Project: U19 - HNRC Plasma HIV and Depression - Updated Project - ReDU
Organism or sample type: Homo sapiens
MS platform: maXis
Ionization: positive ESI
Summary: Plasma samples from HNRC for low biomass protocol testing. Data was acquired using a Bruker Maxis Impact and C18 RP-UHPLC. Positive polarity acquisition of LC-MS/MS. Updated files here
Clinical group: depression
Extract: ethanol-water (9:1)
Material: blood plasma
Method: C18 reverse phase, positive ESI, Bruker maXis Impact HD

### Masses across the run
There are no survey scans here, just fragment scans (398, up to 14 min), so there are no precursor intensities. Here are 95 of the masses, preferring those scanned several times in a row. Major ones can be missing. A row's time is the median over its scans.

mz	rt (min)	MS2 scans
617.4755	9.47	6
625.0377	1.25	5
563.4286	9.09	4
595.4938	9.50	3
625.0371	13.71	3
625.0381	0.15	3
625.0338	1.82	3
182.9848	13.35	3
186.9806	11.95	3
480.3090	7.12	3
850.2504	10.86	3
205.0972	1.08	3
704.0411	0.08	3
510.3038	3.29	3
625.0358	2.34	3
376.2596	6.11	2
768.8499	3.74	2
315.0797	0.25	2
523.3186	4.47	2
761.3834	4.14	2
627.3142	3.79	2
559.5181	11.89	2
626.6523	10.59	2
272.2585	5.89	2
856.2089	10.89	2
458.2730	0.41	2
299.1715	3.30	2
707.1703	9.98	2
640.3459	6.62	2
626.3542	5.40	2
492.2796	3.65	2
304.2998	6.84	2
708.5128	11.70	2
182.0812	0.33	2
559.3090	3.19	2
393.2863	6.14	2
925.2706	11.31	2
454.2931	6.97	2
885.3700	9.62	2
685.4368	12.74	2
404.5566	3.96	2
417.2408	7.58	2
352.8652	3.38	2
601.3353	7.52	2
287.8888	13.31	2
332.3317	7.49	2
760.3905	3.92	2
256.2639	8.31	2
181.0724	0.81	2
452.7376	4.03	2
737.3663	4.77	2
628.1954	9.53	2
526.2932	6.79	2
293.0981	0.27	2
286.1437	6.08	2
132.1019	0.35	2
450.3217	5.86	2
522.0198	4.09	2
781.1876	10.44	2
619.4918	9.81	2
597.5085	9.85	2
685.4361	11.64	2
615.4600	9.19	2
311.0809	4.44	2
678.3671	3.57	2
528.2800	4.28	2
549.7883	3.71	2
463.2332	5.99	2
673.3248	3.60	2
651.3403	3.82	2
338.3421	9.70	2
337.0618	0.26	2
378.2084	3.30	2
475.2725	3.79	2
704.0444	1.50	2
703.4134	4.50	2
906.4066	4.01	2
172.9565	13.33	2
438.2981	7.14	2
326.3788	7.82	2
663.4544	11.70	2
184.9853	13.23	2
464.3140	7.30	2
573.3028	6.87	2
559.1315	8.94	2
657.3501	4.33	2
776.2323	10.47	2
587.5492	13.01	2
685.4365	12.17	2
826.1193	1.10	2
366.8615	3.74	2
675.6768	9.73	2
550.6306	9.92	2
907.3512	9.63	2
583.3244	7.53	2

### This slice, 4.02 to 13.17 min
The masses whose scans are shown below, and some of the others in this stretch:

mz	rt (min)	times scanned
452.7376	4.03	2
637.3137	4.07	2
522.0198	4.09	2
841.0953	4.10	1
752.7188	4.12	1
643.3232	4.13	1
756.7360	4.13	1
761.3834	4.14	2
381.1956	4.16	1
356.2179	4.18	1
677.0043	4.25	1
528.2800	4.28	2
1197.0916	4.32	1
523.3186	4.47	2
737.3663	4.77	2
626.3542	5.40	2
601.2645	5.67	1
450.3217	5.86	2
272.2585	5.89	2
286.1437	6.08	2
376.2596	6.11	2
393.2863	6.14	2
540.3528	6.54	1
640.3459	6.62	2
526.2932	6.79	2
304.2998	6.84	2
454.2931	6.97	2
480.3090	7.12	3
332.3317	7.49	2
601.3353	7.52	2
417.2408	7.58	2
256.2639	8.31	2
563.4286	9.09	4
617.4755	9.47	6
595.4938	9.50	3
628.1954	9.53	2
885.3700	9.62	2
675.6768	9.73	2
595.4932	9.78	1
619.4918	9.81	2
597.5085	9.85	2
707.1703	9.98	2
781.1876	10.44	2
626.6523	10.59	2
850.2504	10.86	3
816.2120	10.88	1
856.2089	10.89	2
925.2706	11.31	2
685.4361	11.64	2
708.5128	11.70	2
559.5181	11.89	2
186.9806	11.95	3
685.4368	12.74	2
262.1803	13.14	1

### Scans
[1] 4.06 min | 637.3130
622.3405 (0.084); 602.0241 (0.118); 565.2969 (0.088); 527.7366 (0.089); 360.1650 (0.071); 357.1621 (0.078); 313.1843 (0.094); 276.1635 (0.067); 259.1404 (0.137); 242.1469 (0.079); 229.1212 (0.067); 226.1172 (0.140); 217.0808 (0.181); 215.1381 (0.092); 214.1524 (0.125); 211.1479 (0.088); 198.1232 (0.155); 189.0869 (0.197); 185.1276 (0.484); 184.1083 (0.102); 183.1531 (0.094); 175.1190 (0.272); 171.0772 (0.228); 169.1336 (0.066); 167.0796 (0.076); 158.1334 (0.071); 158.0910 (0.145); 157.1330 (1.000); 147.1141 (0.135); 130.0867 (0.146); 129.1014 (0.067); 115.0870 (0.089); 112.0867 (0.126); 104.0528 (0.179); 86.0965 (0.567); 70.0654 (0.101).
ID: Small ions: 169.1336 C9H17N2O+, 157.1330 C8H17N2O+, 130.0867 C6H12NO2+, 115.0870 C5H11N2O+, 112.0867 C5H10N3+, 86.0965 C5H12N+, 70.0654 C4H8N+. No formula scored well. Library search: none.

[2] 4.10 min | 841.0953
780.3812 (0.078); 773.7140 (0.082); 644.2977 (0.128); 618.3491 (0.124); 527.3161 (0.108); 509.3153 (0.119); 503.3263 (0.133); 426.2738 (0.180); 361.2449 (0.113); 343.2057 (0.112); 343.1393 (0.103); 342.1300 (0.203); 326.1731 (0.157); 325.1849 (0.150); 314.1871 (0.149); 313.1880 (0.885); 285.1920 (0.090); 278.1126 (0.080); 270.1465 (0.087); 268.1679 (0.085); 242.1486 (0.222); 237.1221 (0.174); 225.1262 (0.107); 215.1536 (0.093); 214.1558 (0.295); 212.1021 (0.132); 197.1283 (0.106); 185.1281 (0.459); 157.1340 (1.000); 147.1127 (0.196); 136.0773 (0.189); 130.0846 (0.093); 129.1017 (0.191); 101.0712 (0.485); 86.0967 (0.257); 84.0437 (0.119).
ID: Small ions: 157.1340 C8H17N2O+, 147.1127 C6H15N2O2+, 101.0712 C4H9N2O+, 86.0967 C5H12N+. No formula scored well. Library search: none.

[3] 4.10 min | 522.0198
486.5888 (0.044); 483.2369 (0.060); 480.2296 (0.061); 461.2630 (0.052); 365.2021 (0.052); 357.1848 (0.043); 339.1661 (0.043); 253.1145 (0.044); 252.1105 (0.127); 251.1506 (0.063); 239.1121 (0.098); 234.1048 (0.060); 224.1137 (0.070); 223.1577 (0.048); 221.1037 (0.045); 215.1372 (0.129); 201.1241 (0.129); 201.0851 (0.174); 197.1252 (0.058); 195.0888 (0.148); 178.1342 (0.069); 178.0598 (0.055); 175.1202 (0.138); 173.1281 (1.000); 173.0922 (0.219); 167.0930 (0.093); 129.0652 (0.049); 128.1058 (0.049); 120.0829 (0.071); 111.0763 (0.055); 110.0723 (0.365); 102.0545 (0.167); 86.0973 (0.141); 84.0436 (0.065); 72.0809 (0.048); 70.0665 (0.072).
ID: Small ions: 173.1281 C8H17N2O2+, 173.0922 C7H13N2O3+, 167.0930 C7H11N4O+, 102.0545 C4H8NO2+. No formula scored well. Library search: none.

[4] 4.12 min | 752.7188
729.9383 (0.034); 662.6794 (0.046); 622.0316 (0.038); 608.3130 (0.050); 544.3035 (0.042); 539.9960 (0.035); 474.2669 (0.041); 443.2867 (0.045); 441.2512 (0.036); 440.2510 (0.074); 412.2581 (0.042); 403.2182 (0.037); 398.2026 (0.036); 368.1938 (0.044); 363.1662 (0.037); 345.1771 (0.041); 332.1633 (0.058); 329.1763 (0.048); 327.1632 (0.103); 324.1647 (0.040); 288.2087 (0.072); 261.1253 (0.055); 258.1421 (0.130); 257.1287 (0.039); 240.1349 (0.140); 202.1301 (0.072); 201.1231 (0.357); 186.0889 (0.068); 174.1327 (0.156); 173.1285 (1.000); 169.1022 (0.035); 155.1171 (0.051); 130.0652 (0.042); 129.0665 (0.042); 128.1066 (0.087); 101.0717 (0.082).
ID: Small ions: 173.1285 C8H17N2O2+, 128.1066 C7H14NO+. No formula scored well. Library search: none.

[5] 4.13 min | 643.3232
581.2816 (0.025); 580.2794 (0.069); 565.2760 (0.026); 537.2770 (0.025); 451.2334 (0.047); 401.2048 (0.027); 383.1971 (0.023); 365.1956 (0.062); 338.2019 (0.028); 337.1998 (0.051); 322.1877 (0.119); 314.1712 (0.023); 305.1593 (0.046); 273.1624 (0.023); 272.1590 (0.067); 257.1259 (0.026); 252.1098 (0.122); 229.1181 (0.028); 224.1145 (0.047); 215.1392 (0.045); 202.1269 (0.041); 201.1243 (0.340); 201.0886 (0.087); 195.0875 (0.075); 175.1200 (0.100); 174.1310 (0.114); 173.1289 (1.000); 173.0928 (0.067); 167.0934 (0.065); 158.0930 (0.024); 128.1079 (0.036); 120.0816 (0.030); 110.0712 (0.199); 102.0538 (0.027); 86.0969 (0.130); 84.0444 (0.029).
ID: Small ions: 173.1289 C8H17N2O2+, 110.0712 C5H8N3+, 86.0969 C5H12N+. No formula scored well. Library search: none.

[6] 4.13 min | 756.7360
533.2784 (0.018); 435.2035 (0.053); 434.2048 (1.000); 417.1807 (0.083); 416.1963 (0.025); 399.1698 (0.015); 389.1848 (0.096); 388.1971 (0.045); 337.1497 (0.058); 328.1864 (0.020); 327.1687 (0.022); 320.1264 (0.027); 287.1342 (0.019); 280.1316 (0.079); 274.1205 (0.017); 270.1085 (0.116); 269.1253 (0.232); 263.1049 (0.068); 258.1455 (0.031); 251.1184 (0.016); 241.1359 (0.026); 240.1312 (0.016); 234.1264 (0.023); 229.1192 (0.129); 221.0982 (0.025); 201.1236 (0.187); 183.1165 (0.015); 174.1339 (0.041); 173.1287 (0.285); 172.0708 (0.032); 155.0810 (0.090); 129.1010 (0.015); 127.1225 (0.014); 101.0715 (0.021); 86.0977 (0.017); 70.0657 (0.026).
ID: Small ions: 173.1287 C8H17N2O2+, 155.0810 C7H11N2O2+. No formula scored well. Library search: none.

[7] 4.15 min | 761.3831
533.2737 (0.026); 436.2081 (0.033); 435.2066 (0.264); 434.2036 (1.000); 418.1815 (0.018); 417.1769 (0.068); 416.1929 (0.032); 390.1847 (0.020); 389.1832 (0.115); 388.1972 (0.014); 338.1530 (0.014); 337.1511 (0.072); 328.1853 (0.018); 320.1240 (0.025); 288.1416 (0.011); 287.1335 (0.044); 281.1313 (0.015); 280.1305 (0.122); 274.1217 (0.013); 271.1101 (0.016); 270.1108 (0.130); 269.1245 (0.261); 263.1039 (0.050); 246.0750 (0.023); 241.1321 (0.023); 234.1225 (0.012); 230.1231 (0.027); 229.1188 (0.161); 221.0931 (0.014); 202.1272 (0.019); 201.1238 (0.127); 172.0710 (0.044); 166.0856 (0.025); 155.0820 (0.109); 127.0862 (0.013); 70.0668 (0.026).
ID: Ion formula probably C35H53N8O11+. Likely class: Carboxylic acids and derivatives.
Peak assignments: m/z 155.0820 C7H11N2O2+; m/z 172.0710 C6H10N3O3+; m/z 201.1238 C9H17N2O3+; m/z 263.1039 C14H11N6+; m/z 269.1245 C11H17N4O4+; m/z 270.1108 C14H14N4O2+•; m/z 280.1305 C14H14N7+; m/z 287.1335 C10H23O9+; m/z 434.2036 C20H28N5O6+
Chance of each structure for C35H52N8O11 [M+H]+: CCC(C)C(NC(=O)C(N)CC(=O)O)C(=O)NC(C(=O)N1CCCC1C(=O)NCC(=O)NC(CC(N)=O)C(=O)NC(Cc1ccccc1)C(=O)O)C(C)C (in silico) (0.10); not listed (0.90)

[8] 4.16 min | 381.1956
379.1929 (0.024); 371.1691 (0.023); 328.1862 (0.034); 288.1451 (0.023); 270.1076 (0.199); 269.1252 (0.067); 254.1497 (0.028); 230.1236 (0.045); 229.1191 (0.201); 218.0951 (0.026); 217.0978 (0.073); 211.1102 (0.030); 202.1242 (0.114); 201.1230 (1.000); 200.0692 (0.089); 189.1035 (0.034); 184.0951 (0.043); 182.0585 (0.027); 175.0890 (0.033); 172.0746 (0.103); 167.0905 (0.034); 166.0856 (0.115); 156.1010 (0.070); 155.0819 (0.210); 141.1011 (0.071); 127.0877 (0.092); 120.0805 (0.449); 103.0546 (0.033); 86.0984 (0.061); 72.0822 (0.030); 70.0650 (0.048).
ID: Small ions: 155.0819 C7H11N2O2+, 120.0805 C8H10N+. Formula candidates: C18H29N4O3S+ 0.09. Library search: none.

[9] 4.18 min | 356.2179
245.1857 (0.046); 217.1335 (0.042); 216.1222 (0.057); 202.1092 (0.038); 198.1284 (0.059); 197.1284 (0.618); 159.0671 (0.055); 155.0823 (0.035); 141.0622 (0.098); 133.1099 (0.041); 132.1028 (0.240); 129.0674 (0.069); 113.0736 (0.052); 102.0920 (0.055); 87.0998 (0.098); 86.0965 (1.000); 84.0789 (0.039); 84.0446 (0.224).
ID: Ion formula C17H30N3O5+; adduct and structure open.
Peak assignments: m/z 84.0446 C4H6NO+; m/z 86.0965 C5H12N+; m/z 102.0920 C5H12NO+; m/z 132.1028 C6H14NO2+; m/z 197.1284 C10H17N2O2+; m/z 198.1284 C14H16N+; m/z 216.1222 C10H18NO4+; m/z 245.1857 C12H25N2O3+

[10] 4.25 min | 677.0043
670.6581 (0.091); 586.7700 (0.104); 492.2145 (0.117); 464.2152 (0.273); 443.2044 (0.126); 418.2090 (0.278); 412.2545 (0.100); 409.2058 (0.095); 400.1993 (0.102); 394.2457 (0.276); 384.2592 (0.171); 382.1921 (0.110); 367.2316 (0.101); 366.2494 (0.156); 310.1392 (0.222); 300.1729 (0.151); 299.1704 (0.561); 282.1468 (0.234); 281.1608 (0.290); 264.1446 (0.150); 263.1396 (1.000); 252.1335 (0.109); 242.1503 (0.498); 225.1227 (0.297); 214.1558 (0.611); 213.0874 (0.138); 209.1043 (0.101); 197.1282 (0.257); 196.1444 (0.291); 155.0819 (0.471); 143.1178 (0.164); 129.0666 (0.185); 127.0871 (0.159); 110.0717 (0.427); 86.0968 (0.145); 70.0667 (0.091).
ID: Small ions: 155.0819 C7H11N2O2+, 143.1178 C7H15N2O+, 110.0717 C5H8N3+, 86.0968 C5H12N+. No formula scored well. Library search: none.

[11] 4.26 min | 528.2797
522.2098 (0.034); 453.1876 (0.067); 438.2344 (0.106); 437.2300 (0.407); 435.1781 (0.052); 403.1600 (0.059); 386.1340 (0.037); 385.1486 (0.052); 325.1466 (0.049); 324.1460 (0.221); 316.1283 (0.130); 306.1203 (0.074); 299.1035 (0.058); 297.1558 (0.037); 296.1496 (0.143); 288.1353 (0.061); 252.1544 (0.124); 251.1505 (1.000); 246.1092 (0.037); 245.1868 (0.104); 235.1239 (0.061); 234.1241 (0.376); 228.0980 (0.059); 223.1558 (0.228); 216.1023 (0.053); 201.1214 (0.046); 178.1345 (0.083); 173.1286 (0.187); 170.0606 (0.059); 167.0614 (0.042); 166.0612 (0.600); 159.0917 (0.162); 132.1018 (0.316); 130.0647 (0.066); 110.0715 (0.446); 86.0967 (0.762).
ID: Small ions: 173.1286 C8H17N2O2+, 159.0917 C10H11N2+, 132.1018 C6H14NO2+, 130.0647 C9H8N+, 110.0715 C5H8N3+, 86.0967 C5H12N+. No formula scored well. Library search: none.

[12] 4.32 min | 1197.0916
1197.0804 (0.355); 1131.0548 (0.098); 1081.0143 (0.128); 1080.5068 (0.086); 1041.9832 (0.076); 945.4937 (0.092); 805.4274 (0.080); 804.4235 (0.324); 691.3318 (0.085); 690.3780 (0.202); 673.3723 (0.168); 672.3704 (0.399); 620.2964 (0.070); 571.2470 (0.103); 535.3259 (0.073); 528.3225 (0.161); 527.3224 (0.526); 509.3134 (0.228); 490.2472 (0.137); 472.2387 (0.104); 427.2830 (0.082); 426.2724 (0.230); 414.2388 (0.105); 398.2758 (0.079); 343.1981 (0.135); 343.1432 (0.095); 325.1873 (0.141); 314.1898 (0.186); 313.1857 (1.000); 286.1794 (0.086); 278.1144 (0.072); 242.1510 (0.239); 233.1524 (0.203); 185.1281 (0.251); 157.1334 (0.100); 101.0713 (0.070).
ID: Small ions: 157.1334 C8H17N2O+, 101.0713 C4H9N2O+. No formula scored well. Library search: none.

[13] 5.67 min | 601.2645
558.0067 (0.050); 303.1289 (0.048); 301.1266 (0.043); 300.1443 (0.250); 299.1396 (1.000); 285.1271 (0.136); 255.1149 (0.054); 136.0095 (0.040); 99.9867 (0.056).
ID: Ion C33H37N4O7+, likely [M+H]+ of C33H36N4O7; structure open.
Peak assignments: m/z 285.1271 C21H17O+; m/z 299.1396 C17H19N2O3+; m/z 303.1289 C11H19N4O6+

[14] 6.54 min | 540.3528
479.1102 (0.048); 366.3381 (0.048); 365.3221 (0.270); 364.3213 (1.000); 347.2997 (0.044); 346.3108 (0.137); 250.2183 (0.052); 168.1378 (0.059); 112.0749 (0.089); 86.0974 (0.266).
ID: Precursor loses C6H8O6 to 364.3213. Small ions: 168.1378 C10H18NO+. No formula scored well. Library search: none.

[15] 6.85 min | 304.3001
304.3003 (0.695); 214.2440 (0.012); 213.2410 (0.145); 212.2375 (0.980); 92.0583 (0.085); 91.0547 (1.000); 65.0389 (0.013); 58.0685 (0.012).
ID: Ion formula C21H38N+; adduct and structure open. Likely class: Benzene and substituted derivatives.
Peak assignments: m/z 91.0547 C7H7+; m/z 212.2375 C14H30N+ (C7H8 lost); m/z 304.3003 C21H38N+ precursor

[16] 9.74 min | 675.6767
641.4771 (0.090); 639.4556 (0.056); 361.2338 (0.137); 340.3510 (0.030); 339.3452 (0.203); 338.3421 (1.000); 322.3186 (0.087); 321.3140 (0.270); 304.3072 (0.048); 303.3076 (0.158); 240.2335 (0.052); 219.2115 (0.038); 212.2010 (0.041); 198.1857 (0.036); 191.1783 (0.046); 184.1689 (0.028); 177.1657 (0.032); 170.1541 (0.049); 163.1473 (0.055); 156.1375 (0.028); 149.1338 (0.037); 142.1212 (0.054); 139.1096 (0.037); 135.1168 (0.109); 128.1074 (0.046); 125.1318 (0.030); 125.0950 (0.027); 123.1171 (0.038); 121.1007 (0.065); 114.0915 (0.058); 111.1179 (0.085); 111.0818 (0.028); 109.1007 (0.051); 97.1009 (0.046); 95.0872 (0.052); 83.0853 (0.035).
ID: Tentatively the lipid FA 22:1 amide (C22H43NO, [2M+H]+). Another ion of the same compound would help confirm this.
Peak assignments: m/z 97.1009 C7H13+; m/z 109.1007 C8H13+; m/z 114.0915 C6H12NO+; m/z 121.1007 C9H13+; m/z 128.1074 C7H14NO+; m/z 135.1168 C10H15+; m/z 163.1473 C12H19+; m/z 170.1541 C10H20NO+; m/z 212.2010 C13H26NO+; m/z 321.3140 C22H41O+; m/z 338.3421 C22H44NO+

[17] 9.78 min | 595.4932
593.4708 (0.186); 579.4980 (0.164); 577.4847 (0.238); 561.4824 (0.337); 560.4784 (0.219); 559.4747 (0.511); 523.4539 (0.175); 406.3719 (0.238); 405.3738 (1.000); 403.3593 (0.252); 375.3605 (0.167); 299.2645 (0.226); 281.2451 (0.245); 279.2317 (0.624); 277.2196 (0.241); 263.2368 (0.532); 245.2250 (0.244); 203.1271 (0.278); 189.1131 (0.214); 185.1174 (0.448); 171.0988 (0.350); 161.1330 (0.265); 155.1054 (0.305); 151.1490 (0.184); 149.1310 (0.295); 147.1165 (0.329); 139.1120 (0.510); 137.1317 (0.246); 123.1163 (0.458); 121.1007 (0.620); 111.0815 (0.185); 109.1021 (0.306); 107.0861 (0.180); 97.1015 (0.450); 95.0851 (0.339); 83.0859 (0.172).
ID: Ion formula probably C36H67O6+.
Peak assignments: m/z 83.0859 C6H11+; m/z 95.0851 C7H11+; m/z 97.1015 C7H13+; m/z 107.0861 C8H11+; m/z 109.1021 C8H13+; m/z 121.1007 C9H13+; m/z 123.1163 C9H15+; m/z 137.1317 C10H17+; m/z 139.1120 C9H15O+; m/z 147.1165 C11H15+; m/z 151.1490 C11H19+; m/z 161.1330 C12H17+; m/z 185.1174 C10H17O3+; m/z 189.1131 C9H17O4+; m/z 203.1271 C10H19O4+; m/z 263.2368 C18H31O+; m/z 279.2317 C18H31O2+; m/z 405.3738 C27H49O2+

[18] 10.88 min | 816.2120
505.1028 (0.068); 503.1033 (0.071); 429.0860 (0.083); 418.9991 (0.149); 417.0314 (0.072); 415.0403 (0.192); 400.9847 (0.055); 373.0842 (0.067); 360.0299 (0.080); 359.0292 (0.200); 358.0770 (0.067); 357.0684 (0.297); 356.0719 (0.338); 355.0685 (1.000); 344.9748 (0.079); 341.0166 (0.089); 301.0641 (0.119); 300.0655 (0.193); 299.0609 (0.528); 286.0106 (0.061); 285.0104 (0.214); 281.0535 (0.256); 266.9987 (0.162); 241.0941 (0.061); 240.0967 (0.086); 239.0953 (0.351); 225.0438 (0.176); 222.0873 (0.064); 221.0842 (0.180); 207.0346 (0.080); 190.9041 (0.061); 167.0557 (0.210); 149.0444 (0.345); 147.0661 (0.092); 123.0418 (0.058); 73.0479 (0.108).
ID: Small ions: 149.0444 C5H9O5+, 147.0661 C7H7N4+. No formula scored well. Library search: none.

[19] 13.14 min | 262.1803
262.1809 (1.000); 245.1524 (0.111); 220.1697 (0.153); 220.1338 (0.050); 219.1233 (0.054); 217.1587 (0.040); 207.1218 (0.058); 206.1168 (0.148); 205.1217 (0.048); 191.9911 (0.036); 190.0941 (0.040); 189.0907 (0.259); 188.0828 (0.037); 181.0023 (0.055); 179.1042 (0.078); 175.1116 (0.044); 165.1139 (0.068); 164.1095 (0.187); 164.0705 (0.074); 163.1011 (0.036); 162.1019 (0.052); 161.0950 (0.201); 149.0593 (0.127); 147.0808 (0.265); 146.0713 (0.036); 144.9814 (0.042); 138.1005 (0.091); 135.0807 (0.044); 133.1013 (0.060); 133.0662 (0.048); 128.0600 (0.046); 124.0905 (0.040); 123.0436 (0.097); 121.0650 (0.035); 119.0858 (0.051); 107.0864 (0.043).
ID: Ion formula C16H24NO2+; adduct and structure open.
Peak assignments: m/z 107.0864 C8H11+; m/z 119.0858 C9H11+; m/z 121.0650 C8H9O+; m/z 123.0436 C7H7O2+; m/z 133.1013 C10H13+; m/z 135.0807 C9H11O+; m/z 147.0808 C10H11O+; m/z 149.0593 C9H9O2+; m/z 164.0705 C9H10NO2+ (C7H14 lost); m/z 175.1116 C12H15O+ (C4H9NO lost); m/z 188.0828 C12H12O2+•; m/z 189.0907 C12H13O2+ (C4H11N lost); m/z 205.1217 C13H17O2+ (C3H7N lost); m/z 206.1168 C12H16NO2+ (C4H8 lost); m/z 217.1587 C15H21O+ (CH3NO lost); m/z 220.1338 C13H18NO2+ (C3H6 lost); m/z 220.1697 C14H22NO+ (C2H2O lost); m/z 262.1809 C16H24NO2+ precursor

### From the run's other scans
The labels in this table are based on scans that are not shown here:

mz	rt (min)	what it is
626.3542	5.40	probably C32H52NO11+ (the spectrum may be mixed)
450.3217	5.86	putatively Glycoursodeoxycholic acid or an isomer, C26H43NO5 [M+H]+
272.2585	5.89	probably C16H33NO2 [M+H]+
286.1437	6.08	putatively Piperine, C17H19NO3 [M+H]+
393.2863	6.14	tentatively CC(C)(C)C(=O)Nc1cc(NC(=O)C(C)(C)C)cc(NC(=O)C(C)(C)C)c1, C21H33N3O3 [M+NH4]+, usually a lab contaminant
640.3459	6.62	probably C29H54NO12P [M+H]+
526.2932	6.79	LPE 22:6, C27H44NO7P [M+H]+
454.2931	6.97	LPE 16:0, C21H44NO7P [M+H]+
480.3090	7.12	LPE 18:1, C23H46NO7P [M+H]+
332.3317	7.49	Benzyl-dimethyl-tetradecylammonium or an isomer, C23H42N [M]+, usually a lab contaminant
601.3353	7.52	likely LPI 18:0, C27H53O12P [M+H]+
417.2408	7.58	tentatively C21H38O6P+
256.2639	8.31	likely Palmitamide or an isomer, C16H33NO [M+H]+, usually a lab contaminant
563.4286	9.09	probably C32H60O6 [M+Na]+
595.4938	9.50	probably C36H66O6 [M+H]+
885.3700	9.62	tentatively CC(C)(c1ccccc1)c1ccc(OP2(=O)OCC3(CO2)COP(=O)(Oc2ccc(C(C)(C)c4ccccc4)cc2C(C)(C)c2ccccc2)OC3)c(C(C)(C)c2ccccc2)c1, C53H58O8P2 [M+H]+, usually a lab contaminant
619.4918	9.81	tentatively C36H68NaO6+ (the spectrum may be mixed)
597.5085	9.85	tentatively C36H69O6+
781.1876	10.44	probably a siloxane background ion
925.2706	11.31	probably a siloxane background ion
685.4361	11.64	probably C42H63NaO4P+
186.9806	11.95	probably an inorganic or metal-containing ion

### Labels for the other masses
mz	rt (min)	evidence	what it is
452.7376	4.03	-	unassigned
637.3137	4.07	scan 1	unassigned
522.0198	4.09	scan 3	unassigned
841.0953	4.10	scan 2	unassigned
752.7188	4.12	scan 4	unassigned
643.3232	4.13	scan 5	unassigned
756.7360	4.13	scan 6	unassigned
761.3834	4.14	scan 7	tentatively C35H53N8O11+
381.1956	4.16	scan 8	unassigned
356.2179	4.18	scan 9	C17H30N3O5+
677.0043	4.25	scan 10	unassigned
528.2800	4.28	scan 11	unassigned
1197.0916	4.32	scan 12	unassigned
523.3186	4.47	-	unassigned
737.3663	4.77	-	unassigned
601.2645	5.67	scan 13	probably C33H36N4O7 [M+H]+
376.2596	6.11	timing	probably [M+H]+ of the molecule that gives 393.2863 (C21H33N3O3), usually a lab contaminant
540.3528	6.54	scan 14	unassigned
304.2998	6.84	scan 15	C21H38N+
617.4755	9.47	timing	probably [M+Na]+ of the molecule that gives 595.4938 (C36H66O6)
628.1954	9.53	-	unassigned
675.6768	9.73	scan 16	tentatively FA 22:1 amide, C22H43NO [2M+H]+, usually a lab contaminant
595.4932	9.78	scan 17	tentatively C36H67O6+
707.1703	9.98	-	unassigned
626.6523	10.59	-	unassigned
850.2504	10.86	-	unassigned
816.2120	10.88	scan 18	unassigned
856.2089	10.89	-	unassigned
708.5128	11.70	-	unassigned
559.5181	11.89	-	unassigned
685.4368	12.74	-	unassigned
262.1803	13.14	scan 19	C16H24NO2+

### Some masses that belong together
- At 6.14 min, 2 masses probably come from one molecule, tentatively CC(C)(C)C(=O)Nc1cc(NC(=O)C(C)(C)C)cc(NC(=O)C(C)(C)C)c1 (C21H33N3O3), usually a lab contaminant: 393.2863 [M+NH4]+ and 376.2596 [M+H]+.
- At 9.50 min, 2 masses probably come from one molecule, C36H66O6: 595.4938 [M+H]+ and 617.4755 [M+Na]+.